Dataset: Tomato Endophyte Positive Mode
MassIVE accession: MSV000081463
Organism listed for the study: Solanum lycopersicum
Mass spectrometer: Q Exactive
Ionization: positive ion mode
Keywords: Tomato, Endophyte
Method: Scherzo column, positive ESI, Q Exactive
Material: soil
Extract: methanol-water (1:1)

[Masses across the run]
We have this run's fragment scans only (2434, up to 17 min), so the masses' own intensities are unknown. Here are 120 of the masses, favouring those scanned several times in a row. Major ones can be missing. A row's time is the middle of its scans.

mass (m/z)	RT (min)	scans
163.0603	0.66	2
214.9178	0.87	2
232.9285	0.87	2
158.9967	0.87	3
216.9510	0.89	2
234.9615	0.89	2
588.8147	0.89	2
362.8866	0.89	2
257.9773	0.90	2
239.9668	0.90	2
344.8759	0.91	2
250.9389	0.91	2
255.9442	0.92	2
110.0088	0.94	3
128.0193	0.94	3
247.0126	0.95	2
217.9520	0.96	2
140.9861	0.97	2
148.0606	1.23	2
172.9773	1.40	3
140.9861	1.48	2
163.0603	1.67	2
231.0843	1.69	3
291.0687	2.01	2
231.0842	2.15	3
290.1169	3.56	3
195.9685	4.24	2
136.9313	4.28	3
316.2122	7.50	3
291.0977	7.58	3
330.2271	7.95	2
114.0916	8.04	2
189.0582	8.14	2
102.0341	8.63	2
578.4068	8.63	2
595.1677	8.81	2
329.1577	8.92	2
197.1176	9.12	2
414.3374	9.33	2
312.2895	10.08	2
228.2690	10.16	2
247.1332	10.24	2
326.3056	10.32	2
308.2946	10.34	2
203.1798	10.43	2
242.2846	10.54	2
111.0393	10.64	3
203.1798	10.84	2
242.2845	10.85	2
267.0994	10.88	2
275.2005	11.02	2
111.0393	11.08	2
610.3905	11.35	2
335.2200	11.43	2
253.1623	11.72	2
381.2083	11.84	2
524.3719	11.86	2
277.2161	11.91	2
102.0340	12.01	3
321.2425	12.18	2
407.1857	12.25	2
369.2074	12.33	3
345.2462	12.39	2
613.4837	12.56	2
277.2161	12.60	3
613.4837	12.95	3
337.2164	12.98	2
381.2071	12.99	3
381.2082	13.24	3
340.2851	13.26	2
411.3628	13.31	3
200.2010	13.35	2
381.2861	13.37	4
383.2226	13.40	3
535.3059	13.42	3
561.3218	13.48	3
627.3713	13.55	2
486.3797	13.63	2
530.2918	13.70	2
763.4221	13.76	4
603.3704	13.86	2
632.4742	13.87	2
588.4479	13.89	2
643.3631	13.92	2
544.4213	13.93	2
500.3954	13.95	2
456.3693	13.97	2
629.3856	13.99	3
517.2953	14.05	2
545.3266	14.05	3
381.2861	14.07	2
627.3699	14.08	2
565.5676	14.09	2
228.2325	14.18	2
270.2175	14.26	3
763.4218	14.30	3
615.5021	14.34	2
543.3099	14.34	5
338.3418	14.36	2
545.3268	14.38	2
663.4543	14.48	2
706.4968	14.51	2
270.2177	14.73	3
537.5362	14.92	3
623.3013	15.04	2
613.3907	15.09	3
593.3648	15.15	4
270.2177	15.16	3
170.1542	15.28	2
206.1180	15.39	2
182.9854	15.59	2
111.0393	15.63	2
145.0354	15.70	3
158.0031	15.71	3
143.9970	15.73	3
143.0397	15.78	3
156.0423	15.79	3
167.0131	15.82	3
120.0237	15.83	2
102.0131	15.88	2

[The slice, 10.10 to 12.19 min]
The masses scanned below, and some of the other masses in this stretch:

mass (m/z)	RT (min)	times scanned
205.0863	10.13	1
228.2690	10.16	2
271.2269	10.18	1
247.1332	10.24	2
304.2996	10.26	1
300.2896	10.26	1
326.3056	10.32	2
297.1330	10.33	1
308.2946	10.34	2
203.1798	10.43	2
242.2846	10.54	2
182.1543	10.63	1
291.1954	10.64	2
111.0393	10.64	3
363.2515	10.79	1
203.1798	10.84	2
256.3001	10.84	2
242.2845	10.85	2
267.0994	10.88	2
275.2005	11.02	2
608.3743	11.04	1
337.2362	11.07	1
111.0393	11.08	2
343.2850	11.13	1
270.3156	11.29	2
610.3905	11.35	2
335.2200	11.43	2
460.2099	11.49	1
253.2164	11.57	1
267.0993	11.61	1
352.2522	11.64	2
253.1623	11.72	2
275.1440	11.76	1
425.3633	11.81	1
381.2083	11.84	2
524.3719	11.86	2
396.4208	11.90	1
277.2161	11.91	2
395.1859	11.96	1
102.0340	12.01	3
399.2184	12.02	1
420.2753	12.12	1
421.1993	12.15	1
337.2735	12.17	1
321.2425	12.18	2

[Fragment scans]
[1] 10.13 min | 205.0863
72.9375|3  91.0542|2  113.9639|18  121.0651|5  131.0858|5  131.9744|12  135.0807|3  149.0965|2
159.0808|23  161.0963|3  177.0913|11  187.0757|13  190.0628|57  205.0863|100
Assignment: Ion C12H13O3+, likely [M+H]+ of C12H12O3; structure open.
Peaks: 91.0542 C7H7+; 121.0651 C8H9O+ (C4H4O2 lost); 131.0858 C10H11+ (C2H2O3 lost); 135.0807 C9H11O+ (C3H2O2 lost); 149.0965 C10H13O+ (C2O2 lost); 159.0808 C11H11O+ (CH2O2 lost); 161.0963 C11H13O+ (CO2 lost); 177.0913 C11H13O2+ (CO lost); 187.0757 C12H11O2+ (H2O lost); 190.0628 C11H10O3+•; 205.0863 precursor

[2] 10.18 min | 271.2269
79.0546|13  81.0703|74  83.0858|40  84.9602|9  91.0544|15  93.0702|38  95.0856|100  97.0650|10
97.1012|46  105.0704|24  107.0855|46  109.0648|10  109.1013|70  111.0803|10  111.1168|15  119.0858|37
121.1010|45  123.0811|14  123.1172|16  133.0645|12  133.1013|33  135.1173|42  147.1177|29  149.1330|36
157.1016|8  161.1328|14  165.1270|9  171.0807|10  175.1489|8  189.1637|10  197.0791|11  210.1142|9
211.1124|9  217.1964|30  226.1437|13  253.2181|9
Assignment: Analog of 8-hydroxy-8-(3-octyloxiran-2-yl)octanoic acid (CCCCCCCCC1OC1C(O)CCCCCCC(=O)O); mass difference -44.0262, -C2H4O. (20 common, 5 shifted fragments) Ion C16H31O3+, neutral C16H30O3. The formula is firmer than the structure.
Peaks: 79.0546 C6H7+; 81.0703 C6H9+; 83.0858 C6H11+; 91.0544 C7H7+; 93.0702 C7H9+; 95.0856 C7H11+; 97.0650 C6H9O+; 97.1012 C7H13+; 105.0704 C8H9+; 107.0855 C8H11+; 109.0648 C7H9O+; 109.1013 C8H13+; 111.0803 C7H11O+; 111.1168 C8H15+; 119.0858 C9H11+; 121.1010 C9H13+; 123.0811 C8H11O+; 123.1172 C9H15+; 135.1173 C10H15+; 147.1177 C11H15+; 149.1330 C11H17+; 217.1964 C16H25+ (3 H2O lost)

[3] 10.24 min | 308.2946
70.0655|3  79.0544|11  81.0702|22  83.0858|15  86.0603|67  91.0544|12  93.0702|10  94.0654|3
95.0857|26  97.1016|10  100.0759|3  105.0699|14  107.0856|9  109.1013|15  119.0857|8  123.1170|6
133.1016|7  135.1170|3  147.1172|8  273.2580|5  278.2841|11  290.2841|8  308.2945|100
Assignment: Ion formula C20H38NO+; adduct and structure open.
Peaks: 70.0655 C4H8N+; 79.0544 C6H7+; 81.0702 C6H9+; 83.0858 C6H11+; 86.0603 C4H8NO+; 91.0544 C7H7+; 93.0702 C7H9+; 94.0654 C6H8N+; 95.0857 C7H11+; 97.1016 C7H13+; 100.0759 C5H10NO+; 105.0699 C8H9+; 107.0856 C8H11+; 109.1013 C8H13+; 119.0857 C9H11+; 123.1170 C9H15+; 133.1016 C10H13+; 135.1170 C10H15+; 147.1172 C11H15+; 273.2580 C20H33+ (H2O + NH3 lost); 278.2841 C19H36N+ (CH2O lost); 290.2841 C20H36N+ (H2O lost); 308.2945 precursor

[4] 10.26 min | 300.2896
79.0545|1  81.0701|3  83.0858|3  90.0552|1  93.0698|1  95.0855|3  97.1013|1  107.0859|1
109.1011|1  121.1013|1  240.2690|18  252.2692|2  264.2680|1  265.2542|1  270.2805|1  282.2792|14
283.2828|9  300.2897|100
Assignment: Ion formula C18H38NO2+; adduct and structure open.
Peaks: 79.0545 C6H7+; 81.0701 C6H9+; 83.0858 C6H11+; 90.0552 C3H8NO2+; 93.0698 C7H9+; 95.0855 C7H11+; 97.1013 C7H13+; 107.0859 C8H11+; 109.1011 C8H13+; 121.1013 C9H13+; 240.2690 C16H34N+ (C2H4O2 lost); 252.2692 C17H34N+ (CH4O2 lost); 264.2680 C18H34N+ (2 H2O lost); 265.2542 C18H33O+ (H2O + NH3 lost); 270.2805 C17H36NO+ (CH2O lost); 282.2792 C18H36NO+ (H2O lost); 300.2897 precursor

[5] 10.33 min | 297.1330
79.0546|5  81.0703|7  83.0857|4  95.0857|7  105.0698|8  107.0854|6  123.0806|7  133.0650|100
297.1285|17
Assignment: Ion formula C15H21O6+; adduct and structure open. Likely class: Benzene and substituted derivatives.
Peaks: 79.0546 C6H7+; 81.0703 C6H9+; 83.0857 C6H11+; 95.0857 C7H11+; 105.0698 C8H9+; 107.0854 C8H11+; 123.0806 C8H11O+; 133.0650 C9H9O+

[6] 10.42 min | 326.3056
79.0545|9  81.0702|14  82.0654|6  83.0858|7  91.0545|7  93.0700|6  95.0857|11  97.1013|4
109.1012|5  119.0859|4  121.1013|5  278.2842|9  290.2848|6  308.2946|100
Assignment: A weak lead: SPB 20:2;O2, C20H39NO2, [M+H]+.
Peaks: 79.0545 C6H7+; 81.0702 C6H9+; 82.0654 C5H8N+; 83.0858 C6H11+; 91.0545 C7H7+; 93.0700 C7H9+; 95.0857 C7H11+; 97.1013 C7H13+; 109.1012 C8H13+; 119.0859 C9H11+; 121.1013 C9H13+; 278.2842 C19H36N+ (CH4O2 lost); 290.2848 C20H36N+ (2 H2O lost); 308.2946 C20H38NO+ (H2O lost)

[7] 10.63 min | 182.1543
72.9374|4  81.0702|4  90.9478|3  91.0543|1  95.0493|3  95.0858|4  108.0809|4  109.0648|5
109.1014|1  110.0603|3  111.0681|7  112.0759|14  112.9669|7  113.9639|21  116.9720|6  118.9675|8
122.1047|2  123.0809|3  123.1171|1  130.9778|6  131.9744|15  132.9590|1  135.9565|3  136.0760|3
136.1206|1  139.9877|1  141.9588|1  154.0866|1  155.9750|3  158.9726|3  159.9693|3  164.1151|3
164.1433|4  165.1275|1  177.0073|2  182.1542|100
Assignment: Ion C11H20NO+, likely [M+H]+ of C11H19NO; structure open.

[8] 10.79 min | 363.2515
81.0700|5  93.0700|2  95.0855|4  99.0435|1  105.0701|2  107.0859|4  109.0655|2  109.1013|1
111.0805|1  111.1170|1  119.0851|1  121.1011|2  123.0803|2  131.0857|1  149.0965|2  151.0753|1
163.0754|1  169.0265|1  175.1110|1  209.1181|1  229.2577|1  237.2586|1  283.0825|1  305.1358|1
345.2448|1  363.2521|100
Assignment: Ranked ion formulas (unconfirmed): C22H35O4+ 0.82. If C22H35O4+: peaks explained: 345.2448 C22H33O3+, 209.1181 C12H17O3+, 163.0754 C10H11O2+, 151.0753 C9H11O2+, 149.0965 C10H13O+, 131.0857 C10H11+, 123.0803 C8H11O+, 121.1011 C9H13+, 119.0851 C9H11+, 111.1170 C8H15+, 111.0805 C7H11O+, 109.1013 C8H13+, 109.0655 C7H9O+, 107.0859 C8H11+, 105.0701 C8H9+, 99.0435 C5H7O2+, 95.0855 C7H11+, 93.0700 C7H9+, 81.0700 C6H9+. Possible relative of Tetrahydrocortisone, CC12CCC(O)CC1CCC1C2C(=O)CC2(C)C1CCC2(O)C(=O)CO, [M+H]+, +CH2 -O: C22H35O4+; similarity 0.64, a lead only.

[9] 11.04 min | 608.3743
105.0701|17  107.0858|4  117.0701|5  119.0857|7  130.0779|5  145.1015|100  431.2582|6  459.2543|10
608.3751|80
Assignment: Ranked ion formulas (unconfirmed): C40H50NO4+ 0.58; C32H54N3O6S+ 0.14. If C40H50NO4+: peaks explained: 459.2543 C30H35O4+, 431.2582 C29H35O3+, 145.1015 C11H13+, 119.0857 C9H11+, 117.0701 C9H9+, 107.0858 C8H11+, 105.0701 C8H9+.

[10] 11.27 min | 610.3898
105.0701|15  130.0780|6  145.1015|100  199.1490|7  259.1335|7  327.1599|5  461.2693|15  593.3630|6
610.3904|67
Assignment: Tentative composition C40H52NO4+.
Peaks: 105.0701 C8H9+; 145.1015 C11H13+; 199.1490 C15H19+; 259.1335 C16H19O3+; 327.1599 C20H23O4+; 461.2693 C30H37O4+; 593.3630 C40H49O4+ (NH3 lost); 610.3904 precursor

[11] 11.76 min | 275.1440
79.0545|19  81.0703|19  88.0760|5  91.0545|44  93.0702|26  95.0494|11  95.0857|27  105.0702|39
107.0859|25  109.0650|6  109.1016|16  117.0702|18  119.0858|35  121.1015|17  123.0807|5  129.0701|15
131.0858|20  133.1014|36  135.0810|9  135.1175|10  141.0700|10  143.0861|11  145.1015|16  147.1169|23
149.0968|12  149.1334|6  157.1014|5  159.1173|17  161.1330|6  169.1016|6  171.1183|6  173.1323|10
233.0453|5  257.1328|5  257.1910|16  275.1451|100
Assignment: Formula only (level 4): ion C20H19O+; adduct uncertain.
Peaks: 79.0545 C6H7+; 81.0703 C6H9+; 91.0545 C7H7+; 93.0702 C7H9+; 95.0494 C6H7O+; 95.0857 C7H11+; 105.0702 C8H9+; 107.0859 C8H11+; 109.0650 C7H9O+; 109.1016 C8H13+; 117.0702 C9H9+; 119.0858 C9H11+; 121.1015 C9H13+; 123.0807 C8H11O+; 129.0701 C10H9+; 131.0858 C10H11+; 133.1014 C10H13+; 135.0810 C9H11O+; 141.0700 C11H9+; 143.0861 C11H11+; 145.1015 C11H13+; 149.0968 C10H13O+; 157.1014 C12H13+; 159.1173 C12H15+; 169.1016 C13H13+; 257.1328 C20H17+ (H2O lost); 275.1451 precursor

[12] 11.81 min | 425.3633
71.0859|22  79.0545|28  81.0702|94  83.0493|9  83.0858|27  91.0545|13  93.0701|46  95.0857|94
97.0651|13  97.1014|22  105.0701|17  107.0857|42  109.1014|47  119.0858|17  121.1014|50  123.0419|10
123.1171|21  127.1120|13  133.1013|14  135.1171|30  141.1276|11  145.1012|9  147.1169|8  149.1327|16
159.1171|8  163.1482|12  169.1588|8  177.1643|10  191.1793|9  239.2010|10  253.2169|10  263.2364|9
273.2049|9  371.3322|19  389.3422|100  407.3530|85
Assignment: Ion formula C26H49O4+; adduct and structure open. Likely class: Fatty Acyls.
Peaks: 71.0859 C5H11+; 79.0545 C6H7+; 81.0702 C6H9+; 83.0493 C5H7O+; 83.0858 C6H11+; 91.0545 C7H7+; 93.0701 C7H9+; 95.0857 C7H11+; 97.0651 C6H9O+; 97.1014 C7H13+; 105.0701 C8H9+; 107.0857 C8H11+; 109.1014 C8H13+; 119.0858 C9H11+; 121.1014 C9H13+; 123.1171 C9H15+; 127.1120 C8H15O+; 133.1013 C10H13+; 135.1171 C10H15+; 141.1276 C9H17O+; 145.1012 C11H13+; 147.1169 C11H15+; 149.1327 C11H17+; 159.1171 C12H15+; 163.1482 C12H19+; 169.1588 C11H21O+; 177.1643 C13H21+; 191.1793 C14H23+; 239.2010 C15H27O2+; 253.2169 C16H29O2+; 263.2364 C18H31O+; 371.3322 C26H43O+ (3 H2O lost); 389.3422 C26H45O2+ (2 H2O lost); 407.3530 C26H47O3+ (H2O lost)

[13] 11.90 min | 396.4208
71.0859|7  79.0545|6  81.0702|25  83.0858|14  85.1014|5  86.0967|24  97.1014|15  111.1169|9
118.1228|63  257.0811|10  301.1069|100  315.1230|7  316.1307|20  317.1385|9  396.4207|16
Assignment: By mass alone: 118.1228 C6H16NO+, 111.1169 C8H15+, 97.1014 C7H13+, 86.0967 C5H12N+, 83.0858 C6H11+, 81.0702 C6H9+, 79.0545 C6H7+, 71.0859 C5H11+.

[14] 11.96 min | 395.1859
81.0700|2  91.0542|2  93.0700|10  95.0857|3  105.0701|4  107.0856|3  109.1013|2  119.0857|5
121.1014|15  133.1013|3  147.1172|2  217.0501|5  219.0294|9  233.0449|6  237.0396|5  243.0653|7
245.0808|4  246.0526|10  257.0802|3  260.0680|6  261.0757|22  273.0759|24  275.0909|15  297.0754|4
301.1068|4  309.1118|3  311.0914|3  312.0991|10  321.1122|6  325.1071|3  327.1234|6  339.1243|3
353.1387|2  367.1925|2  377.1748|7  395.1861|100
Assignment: The ion is best explained as C24H27O5+.
Peaks: 81.0700 C6H9+; 91.0542 C7H7+; 93.0700 C7H9+; 95.0857 C7H11+; 105.0701 C8H9+; 107.0856 C8H11+; 109.1013 C8H13+; 119.0857 C9H11+; 121.1014 C9H13+; 133.1013 C10H13+; 147.1172 C11H15+; 217.0501 C12H9O4+; 219.0294 C11H7O5+; 233.0449 C12H9O5+; 243.0653 C14H11O4+; 245.0808 C14H13O4+; 246.0526 C13H10O5+•; 257.0802 C15H13O4+; 260.0680 C14H12O5+•; 261.0757 C14H13O5+; 273.0759 C15H13O5+; 275.0909 C15H15O5+; 297.0754 C17H13O5+ (C7H14 lost); 301.1068 C17H17O5+ (C7H10 lost); 309.1118 C19H17O4+ (C5H10O lost); 311.0914 C18H15O5+ (C6H12 lost); 312.0991 C18H16O5+•; 321.1122 C20H17O4+ (C4H10O lost); 325.1071 C19H17O5+ (C5H10 lost); 327.1234 C19H19O5+ (C5H8 lost); 339.1243 C20H19O5+ (C4H8 lost); 353.1387 C21H21O5+ (C3H6 lost); 367.1925 C23H27O4+ (CO lost); 377.1748 C24H25O4+ (H2O lost); 395.1861 precursor

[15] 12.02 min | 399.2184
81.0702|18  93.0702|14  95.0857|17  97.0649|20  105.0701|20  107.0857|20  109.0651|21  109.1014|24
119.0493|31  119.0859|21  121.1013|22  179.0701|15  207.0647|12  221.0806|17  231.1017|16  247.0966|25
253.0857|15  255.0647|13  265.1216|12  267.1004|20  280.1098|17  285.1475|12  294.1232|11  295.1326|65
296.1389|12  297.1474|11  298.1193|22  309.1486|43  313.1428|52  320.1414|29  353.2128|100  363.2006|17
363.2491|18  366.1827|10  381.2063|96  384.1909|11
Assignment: Precursor loses CH2O2 to 353.2128. Ranked ion formulas (unconfirmed): C24H31O5+ 0.89. If C24H31O5+: fragments: 381.2063 C24H29O4+, 353.2128 C23H29O3+, 313.1428 C19H21O4+, 309.1486 C20H21O3+, 295.1326 C19H19O3+, 265.1216 C18H17O2+, 255.0647 C15H11O4+, 253.0857 C16H13O3+, 247.0966 C14H15O4+, 231.1017 C14H15O3+, 221.0806 C12H13O4+, 207.0647 C11H11O4+, 179.0701 C10H11O3+, 121.1013 C9H13+, 119.0859 C9H11+, 119.0493 C8H7O+, 109.1014 C8H13+, 109.0651 C7H9O+, 107.0857 C8H11+, 105.0701 C8H9+, 97.0649 C6H9O+, 95.0857 C7H11+, 93.0702 C7H9+, 81.0702 C6H9+. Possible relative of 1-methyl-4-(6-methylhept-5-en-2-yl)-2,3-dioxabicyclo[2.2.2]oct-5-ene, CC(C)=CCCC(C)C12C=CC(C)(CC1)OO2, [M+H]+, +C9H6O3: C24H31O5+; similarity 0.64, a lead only.

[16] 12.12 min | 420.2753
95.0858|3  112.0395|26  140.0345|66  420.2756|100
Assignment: Ion formula C24H38NO5+; adduct and structure open.
Peaks: 95.0858 C7H11+; 112.0395 C5H6NO2+; 140.0345 C6H6NO3+; 420.2756 precursor

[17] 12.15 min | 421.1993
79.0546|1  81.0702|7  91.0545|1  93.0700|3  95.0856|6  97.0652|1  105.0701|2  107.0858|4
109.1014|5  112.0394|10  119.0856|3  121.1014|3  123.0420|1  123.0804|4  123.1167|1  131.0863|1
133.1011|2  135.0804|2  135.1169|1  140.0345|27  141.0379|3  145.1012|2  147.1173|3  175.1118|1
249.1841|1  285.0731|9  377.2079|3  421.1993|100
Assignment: By mass alone: 147.1173 C11H15+, 145.1012 C11H13+, 140.0345 C6H6NO3+, 133.1011 C10H13+, 123.1167 C9H15+, 121.1014 C9H13+, 119.0856 C9H11+, 112.0394 C5H6NO2+, 109.1014 C8H13+, 107.0858 C8H11+, 105.0701 C8H9+, 95.0856 C7H11+, 93.0700 C7H9+, 91.0545 C7H7+, 81.0702 C6H9+, 79.0546 C6H7+.

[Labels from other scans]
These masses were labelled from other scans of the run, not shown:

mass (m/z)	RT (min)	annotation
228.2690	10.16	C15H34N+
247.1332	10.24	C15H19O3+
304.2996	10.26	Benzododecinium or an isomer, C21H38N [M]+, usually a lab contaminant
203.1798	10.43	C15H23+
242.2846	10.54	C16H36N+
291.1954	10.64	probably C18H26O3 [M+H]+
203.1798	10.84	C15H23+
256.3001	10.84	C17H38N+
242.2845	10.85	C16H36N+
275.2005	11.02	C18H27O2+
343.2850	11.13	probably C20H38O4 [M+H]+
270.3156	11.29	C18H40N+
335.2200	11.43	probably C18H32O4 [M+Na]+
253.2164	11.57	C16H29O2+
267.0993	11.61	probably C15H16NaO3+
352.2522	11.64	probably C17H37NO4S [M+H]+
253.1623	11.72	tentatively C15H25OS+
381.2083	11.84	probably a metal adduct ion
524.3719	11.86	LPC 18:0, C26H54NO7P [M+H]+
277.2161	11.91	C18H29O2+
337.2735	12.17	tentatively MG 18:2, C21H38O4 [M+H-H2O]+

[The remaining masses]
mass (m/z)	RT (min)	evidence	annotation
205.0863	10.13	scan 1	probably C12H12O3 [M+H]+
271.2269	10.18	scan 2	C16H31O3+
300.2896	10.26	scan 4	C18H38NO2+
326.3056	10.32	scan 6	tentatively SPB 20:2;O2, C20H39NO2 [M+H]+
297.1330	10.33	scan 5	C15H21O6+
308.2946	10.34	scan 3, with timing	probably [M+H-H2O]+ of the molecule that gives 326.3056 (tentatively SPB 20:2;O2)
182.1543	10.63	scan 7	probably C11H19NO [M+H]+
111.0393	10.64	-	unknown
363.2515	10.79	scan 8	unknown
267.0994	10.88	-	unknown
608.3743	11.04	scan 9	unknown
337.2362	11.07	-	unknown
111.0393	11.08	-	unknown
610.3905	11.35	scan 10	tentatively C40H52NO4+
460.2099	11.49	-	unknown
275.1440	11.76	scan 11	C20H19O+
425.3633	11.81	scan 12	C26H49O4+
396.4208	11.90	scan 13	unknown
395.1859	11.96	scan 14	C24H27O5+
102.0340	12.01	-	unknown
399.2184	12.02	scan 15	unknown
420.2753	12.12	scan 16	C24H38NO5+
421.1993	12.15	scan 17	unknown
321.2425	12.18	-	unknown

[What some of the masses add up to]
- At 10.32 min, 2 masses probably come from one molecule, tentatively SPB 20:2;O2 (C20H39NO2): 326.3056 [M+H]+ and 308.2946 [M+H-H2O]+.